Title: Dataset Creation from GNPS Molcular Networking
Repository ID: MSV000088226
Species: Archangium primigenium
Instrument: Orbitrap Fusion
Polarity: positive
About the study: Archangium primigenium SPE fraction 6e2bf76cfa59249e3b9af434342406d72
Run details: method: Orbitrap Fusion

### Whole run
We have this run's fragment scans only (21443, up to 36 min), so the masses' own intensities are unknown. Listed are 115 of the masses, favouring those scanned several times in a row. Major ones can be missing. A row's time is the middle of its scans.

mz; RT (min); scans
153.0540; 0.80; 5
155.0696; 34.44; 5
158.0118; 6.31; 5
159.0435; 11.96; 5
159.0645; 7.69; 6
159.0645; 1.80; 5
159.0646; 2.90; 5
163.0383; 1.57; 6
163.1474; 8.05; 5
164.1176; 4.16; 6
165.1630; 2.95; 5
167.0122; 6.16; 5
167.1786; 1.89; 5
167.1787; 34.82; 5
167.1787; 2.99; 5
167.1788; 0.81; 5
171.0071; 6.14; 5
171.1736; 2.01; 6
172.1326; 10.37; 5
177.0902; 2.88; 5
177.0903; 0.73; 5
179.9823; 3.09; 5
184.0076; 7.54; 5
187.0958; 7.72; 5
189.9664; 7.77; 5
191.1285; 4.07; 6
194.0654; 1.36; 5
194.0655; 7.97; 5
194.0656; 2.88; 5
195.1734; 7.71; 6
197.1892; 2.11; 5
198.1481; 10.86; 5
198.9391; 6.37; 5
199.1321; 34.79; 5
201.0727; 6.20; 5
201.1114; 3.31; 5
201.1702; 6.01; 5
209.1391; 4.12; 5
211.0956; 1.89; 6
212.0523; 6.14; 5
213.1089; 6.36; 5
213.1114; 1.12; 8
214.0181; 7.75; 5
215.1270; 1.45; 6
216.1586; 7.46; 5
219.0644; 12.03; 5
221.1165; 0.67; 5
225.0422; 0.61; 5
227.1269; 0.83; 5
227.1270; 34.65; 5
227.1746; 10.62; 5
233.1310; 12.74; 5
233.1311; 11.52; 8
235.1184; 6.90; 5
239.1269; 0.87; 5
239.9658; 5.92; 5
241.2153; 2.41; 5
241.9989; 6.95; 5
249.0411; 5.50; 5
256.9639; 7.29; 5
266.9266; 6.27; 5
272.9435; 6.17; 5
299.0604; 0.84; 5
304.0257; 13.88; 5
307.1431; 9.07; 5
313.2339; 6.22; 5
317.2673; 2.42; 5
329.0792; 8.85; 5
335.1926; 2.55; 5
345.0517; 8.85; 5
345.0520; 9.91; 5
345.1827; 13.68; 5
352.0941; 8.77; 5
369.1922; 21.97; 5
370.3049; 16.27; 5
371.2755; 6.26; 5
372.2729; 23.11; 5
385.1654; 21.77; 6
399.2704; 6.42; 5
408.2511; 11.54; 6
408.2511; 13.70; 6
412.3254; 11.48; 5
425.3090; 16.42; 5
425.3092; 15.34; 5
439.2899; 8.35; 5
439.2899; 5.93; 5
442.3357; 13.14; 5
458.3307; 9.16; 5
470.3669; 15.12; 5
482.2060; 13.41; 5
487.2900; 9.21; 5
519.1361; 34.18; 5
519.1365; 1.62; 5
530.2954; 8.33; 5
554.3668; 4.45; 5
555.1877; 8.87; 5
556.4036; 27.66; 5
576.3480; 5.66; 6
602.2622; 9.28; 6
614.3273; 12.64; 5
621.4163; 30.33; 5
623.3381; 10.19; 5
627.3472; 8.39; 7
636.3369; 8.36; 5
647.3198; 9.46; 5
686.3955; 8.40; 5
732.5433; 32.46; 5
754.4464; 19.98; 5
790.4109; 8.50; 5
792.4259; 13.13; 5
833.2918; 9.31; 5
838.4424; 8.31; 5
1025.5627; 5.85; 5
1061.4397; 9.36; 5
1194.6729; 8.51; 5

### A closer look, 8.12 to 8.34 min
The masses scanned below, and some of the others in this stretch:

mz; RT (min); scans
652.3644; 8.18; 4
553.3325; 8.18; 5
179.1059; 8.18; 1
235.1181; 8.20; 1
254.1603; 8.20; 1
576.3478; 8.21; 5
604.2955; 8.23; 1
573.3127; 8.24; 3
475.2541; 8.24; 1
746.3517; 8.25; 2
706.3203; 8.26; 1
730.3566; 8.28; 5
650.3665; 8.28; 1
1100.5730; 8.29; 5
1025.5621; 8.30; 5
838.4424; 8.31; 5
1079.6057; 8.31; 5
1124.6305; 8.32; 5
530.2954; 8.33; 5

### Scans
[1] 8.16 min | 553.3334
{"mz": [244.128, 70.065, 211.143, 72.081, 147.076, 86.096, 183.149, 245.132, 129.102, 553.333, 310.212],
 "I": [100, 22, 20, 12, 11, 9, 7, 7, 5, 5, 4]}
Peaks explained: 244.128 C10H18N3O4+, 211.143 C11H19N2O2+, 72.081 C4H10N+, 70.065 C4H8N+. Likely formula C26H44N6O7 ([M+H]+, ion C26H45N6O7+). Estimated probability 0.97.
Candidates for C26H44N6O7 [M+H]+, with the chance of each: CC(C)CC(N)C(=O)N1CCCC1C(=O)NC(C(=O)N1CCCC1C(=O)NC(CCC(N)=O)C(=O)O)C(C)C, p=0.54; none of these, p=0.46

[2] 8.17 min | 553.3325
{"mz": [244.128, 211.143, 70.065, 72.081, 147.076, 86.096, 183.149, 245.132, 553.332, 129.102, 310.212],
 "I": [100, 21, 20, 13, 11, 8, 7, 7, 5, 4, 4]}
Likely formula C26H44N6O7 ([M+H]+, ion C26H45N6O7+). Estimated probability 0.97.
Candidates for C26H44N6O7 [M+H]+, with the chance of each: CC(C)CC(N)C(=O)N1CCCC1C(=O)NC(C(=O)N1CCCC1C(=O)NC(CCC(N)=O)C(=O)O)C(C)C, p=0.54; none of these, p=0.46

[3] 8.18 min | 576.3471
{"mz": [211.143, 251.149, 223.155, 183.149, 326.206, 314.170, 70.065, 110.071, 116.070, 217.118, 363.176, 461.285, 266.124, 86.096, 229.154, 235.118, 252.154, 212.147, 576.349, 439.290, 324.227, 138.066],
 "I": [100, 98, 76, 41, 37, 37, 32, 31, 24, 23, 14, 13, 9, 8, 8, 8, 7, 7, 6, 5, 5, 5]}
Likely formula C28H45N7O6 ([M+H]+, ion C28H46N7O6+). Estimated probability 0.96.

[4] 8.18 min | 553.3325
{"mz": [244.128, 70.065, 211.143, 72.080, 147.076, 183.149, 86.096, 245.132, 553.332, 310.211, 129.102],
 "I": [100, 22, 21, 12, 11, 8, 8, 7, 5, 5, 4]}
Likely formula C26H44N6O7 ([M+H]+, ion C26H45N6O7+). Estimated probability 0.97.
Candidates for C26H44N6O7 [M+H]+, with the chance of each: CC(C)CC(N)C(=O)N1CCCC1C(=O)NC(C(=O)N1CCCC1C(=O)NC(CCC(N)=O)C(=O)O)C(C)C, p=0.54; none of these, p=0.46

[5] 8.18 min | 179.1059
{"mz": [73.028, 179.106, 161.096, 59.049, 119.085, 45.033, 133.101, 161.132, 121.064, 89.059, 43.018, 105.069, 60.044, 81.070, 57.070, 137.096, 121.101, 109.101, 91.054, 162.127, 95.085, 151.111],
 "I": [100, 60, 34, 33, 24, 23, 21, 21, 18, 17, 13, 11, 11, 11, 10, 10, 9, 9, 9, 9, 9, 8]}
Fragments: 161.096 C11H13O+, 119.085 C9H11+, 73.028 C3H5O2+, 59.049 C3H7O+. Composition C11H15O2+; not identified further. Estimated probability 1.00.

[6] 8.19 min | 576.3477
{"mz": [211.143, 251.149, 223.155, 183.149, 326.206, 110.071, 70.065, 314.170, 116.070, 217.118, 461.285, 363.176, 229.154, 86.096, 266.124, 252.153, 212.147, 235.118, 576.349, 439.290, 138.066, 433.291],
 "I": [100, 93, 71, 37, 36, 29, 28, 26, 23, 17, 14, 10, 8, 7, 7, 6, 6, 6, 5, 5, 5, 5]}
Likely formula C28H45N7O6 ([M+H]+, ion C28H46N7O6+). Estimated probability 0.96. Class: Polypeptides.

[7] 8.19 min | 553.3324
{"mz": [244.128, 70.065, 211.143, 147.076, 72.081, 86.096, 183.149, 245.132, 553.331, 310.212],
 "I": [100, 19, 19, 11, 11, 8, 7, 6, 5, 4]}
Likely formula C26H44N6O7 ([M+H]+, ion C26H45N6O7+). Estimated probability 0.97.
Candidates for C26H44N6O7 [M+H]+, with the chance of each: CC(C)CC(N)C(=O)N1CCCC1C(=O)NC(C(=O)N1CCCC1C(=O)NC(CCC(N)=O)C(=O)O)C(C)C, p=0.54; none of these, p=0.46

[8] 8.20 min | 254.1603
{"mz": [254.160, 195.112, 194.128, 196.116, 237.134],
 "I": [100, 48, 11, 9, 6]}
Likely formula C11H19N5O2 ([M+H]+, ion C11H20N5O2+). Estimated probability 0.96.
Candidates for C11H19N5O2 [M+H]+, with the chance of each: Verpacamide A, NC(N)=NCCCC1NC(=O)C2CCCN2C1=O, p=0.42; none of these, p=0.58

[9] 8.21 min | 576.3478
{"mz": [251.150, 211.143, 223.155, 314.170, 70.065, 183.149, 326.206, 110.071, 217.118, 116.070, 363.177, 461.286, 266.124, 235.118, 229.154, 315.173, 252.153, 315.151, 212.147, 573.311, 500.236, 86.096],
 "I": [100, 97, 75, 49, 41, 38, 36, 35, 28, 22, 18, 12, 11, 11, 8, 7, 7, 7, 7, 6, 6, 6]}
Likely formula C28H45N7O6 ([M+H]+, ion C28H46N7O6+). Estimated probability 1.00. Class: Polypeptides.

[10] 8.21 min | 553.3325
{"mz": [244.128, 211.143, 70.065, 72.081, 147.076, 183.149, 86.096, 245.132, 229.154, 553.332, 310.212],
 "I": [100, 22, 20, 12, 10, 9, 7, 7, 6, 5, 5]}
Likely formula C26H44N6O7 ([M+H]+, ion C26H45N6O7+). Estimated probability 0.97.
Candidates for C26H44N6O7 [M+H]+, with the chance of each: CC(C)CC(N)C(=O)N1CCCC1C(=O)NC(C(=O)N1CCCC1C(=O)NC(CCC(N)=O)C(=O)O)C(C)C, p=0.54; none of these, p=0.46

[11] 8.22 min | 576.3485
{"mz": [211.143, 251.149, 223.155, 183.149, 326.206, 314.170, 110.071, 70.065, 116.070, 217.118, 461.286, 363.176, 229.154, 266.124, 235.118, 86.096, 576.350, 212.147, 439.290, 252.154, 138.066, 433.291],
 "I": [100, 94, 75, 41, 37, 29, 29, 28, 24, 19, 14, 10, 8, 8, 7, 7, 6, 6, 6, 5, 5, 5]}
Peaks explained: 326.206 C16H28N3O4+, 314.170 C14H24N3O5+, 251.149 C12H19N4O2+, 223.155 C11H19N4O+, 211.143 C11H19N2O2+, 183.149 C10H19N2O+. Likely formula C28H45N7O6 ([M+H]+, ion C28H46N7O6+). Estimated probability 0.96. Class: Polypeptides.

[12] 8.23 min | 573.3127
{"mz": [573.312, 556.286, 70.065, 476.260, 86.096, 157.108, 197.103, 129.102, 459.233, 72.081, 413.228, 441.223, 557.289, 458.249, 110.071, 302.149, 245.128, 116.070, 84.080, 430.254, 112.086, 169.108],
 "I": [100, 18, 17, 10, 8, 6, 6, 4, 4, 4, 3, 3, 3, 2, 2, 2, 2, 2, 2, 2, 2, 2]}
Losses from the precursor: NH3 to 556.286. Ion formula probably C27H41N8O6+. Estimated probability 0.51.

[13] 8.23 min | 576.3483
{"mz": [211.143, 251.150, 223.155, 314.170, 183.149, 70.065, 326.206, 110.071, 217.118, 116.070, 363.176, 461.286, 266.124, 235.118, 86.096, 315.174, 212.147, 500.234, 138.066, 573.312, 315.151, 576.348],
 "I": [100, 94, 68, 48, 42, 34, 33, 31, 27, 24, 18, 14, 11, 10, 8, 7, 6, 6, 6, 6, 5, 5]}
Fragments: 251.150 C12H19N4O2+, 223.155 C11H19N4O+, 211.143 C11H19N2O2+. Likely formula C28H45N7O6 ([M+H]+, ion C28H46N7O6+). Estimated probability 1.00. Class: Polypeptides.

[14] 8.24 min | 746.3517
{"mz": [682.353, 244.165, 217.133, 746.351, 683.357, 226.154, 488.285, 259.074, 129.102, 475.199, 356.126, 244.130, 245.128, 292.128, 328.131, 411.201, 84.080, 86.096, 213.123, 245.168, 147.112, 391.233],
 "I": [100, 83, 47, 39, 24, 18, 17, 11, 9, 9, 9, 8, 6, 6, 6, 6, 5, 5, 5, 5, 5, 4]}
Likely formula C35H51N7O9S ([M+H]+, ion C35H52N7O9S+). Estimated probability 0.95. Class: Polypeptides.
Candidates for C35H51N7O9S [M+H]+, with the chance of each: CS(=O)CCC(NC(=O)C1CCC(=O)N1)C(=O)N1CCCC1C(=O)NC(Cc1ccccc1)C(=O)N1CCCC1C(=O)NC(CCCCN)C(=O)O (in silico), p=0.20; none of these, p=0.80

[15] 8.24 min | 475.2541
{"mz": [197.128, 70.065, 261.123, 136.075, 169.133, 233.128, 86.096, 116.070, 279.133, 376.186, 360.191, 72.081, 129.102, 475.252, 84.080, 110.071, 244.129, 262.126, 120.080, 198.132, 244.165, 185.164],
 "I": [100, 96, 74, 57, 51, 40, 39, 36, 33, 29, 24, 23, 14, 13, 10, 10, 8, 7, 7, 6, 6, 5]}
Fragment formulas: 261.123 C14H17N2O3+, 197.128 C10H17N2O2+, 70.065 C4H8N+. Likely formula C24H34N4O6 ([M+H]+, ion C24H35N4O6+). Estimated probability 0.98.
Candidates for C24H34N4O6 [M+H]+, with the chance of each: CC(C)C(N)C(=O)N1CCCC1C(=O)NC(Cc1ccc(O)cc1)C(=O)N1CCCC1C(=O)O (in silico), p=0.22; none of these, p=0.78

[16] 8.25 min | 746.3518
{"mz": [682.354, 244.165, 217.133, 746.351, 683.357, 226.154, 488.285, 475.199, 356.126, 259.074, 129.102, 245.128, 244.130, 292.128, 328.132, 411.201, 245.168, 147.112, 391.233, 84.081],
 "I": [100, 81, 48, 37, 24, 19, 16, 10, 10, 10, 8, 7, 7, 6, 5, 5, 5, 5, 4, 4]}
Likely formula C35H51N7O9S ([M+H]+, ion C35H52N7O9S+). Estimated probability 0.95. Class: Polypeptides.
Candidates for C35H51N7O9S [M+H]+, with the chance of each: CS(=O)CCC(NC(=O)C1CCC(=O)N1)C(=O)N1CCCC1C(=O)NC(Cc1ccccc1)C(=O)N1CCCC1C(=O)NC(CCCCN)C(=O)O (in silico), p=0.20; none of these, p=0.80

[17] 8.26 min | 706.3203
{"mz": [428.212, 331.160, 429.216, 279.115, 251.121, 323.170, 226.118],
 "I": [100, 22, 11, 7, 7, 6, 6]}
Peaks explained: 428.212 C18H30N5O7+, 331.160 C13H23N4O6+, 251.121 C13H19N2OS+. Likely formula C32H47N7O9S ([M+H]+, ion C32H48N7O9S+). Estimated probability 0.94. Class: Polypeptides.
Candidates for C32H47N7O9S [M+H]+, with the chance of each: CSCCC(N)C(=O)NC(Cc1ccccc1)C(=O)N1CCCC1C(=O)N1CCCC1C(=O)NC(CCC(N)=O)C(=O)NC(CO)C(=O)O (in silico), p=0.19; none of these, p=0.81

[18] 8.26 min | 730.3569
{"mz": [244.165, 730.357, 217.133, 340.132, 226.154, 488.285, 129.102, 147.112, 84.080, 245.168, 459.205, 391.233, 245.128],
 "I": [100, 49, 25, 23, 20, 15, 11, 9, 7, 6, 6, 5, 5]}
Likely formula C35H51N7O8S ([M+H]+, ion C35H52N7O8S+). Estimated probability 0.97. Class: Carboxylic acids and derivatives.

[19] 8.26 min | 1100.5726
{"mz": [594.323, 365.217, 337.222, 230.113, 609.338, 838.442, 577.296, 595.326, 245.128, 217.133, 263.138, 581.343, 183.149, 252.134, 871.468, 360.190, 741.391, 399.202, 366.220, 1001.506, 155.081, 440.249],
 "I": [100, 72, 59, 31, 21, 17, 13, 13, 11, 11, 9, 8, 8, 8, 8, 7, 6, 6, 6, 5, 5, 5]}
Composition C55H78N11O13+; not identified further. Estimated probability 0.98. Class: Carboxylic acids and derivatives.

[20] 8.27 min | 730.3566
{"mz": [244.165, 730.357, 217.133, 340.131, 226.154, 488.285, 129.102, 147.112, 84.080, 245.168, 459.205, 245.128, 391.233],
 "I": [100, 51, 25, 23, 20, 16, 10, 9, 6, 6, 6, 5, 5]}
Fragment formulas: 244.165 C11H22N3O3+, 226.154 C11H20N3O2+, 217.133 C13H17N2O+. Likely formula C35H51N7O8S ([M+H]+, ion C35H52N7O8S+). Estimated probability 0.96.
Candidates for C35H51N7O8S [M+H]+, with the chance of each: CSCCC(NC(=O)C1CCC(=O)N1)C(=O)N1CCCC1C(=O)NC(Cc1ccccc1)C(=O)N1CCCC1C(=O)NC(CCCCN)C(=O)O (in silico), p=0.23; none of these, p=0.77

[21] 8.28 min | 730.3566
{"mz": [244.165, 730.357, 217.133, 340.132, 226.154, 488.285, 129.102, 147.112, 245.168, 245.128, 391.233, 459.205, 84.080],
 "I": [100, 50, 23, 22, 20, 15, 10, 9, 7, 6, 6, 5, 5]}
Likely formula C35H51N7O8S ([M+H]+, ion C35H52N7O8S+). Estimated probability 0.97. Class: Carboxylic acids and derivatives.

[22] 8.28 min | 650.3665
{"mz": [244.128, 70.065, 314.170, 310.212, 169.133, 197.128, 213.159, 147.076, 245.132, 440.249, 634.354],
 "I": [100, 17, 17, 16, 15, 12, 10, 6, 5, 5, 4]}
Small ions: 169.133 C9H17N2O+, 147.076 C5H11N2O3+, 70.065 C4H8N+. Commonly read as 70.065 (proline immonium), though other structures fit.

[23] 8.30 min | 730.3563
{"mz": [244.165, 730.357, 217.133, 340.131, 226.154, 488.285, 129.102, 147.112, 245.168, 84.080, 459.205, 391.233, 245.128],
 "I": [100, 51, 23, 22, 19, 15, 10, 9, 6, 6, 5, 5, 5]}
Likely formula C35H51N7O8S ([M+H]+, ion C35H52N7O8S+). Estimated probability 0.96.
Candidates for C35H51N7O8S [M+H]+, with the chance of each: CSCCC(NC(=O)C1CCC(=O)N1)C(=O)N1CCCC1C(=O)NC(Cc1ccccc1)C(=O)N1CCCC1C(=O)NC(CCCCN)C(=O)O (in silico), p=0.23; none of these, p=0.77

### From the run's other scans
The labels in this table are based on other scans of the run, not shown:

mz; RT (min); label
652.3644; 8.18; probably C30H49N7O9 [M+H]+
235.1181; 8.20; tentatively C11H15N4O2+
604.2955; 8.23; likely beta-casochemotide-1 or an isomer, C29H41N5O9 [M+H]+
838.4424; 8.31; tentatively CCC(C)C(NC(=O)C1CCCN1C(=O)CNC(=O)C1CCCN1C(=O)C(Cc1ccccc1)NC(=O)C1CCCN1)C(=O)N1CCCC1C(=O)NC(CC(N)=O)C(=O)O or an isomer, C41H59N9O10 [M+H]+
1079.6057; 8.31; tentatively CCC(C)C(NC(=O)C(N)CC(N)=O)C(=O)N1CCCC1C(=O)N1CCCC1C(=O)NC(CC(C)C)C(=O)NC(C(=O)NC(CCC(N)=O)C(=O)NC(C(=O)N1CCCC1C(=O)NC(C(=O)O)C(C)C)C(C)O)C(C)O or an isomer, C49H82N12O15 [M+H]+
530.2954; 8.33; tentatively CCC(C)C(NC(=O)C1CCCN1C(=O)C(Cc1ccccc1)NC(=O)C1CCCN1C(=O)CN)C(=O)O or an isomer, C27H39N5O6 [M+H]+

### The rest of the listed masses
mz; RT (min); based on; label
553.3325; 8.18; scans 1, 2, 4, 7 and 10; probably C26H44N6O7 [M+H]+
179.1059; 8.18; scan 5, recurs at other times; C11H15O2+ (perhaps background, or a peak's tail)
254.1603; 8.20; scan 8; probably C11H19N5O2 [M+H]+
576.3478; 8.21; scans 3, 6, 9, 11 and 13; probably C28H45N7O6 [M+H]+
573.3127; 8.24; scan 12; tentatively C27H41N8O6+
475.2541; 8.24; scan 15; probably C24H34N4O6 [M+H]+
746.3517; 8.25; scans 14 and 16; probably C35H51N7O9S [M+H]+
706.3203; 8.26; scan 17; probably C32H47N7O9S [M+H]+
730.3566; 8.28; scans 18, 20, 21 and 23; probably C35H51N7O8S [M+H]+
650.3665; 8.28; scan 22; unknown
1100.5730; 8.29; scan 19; C55H78N11O13+
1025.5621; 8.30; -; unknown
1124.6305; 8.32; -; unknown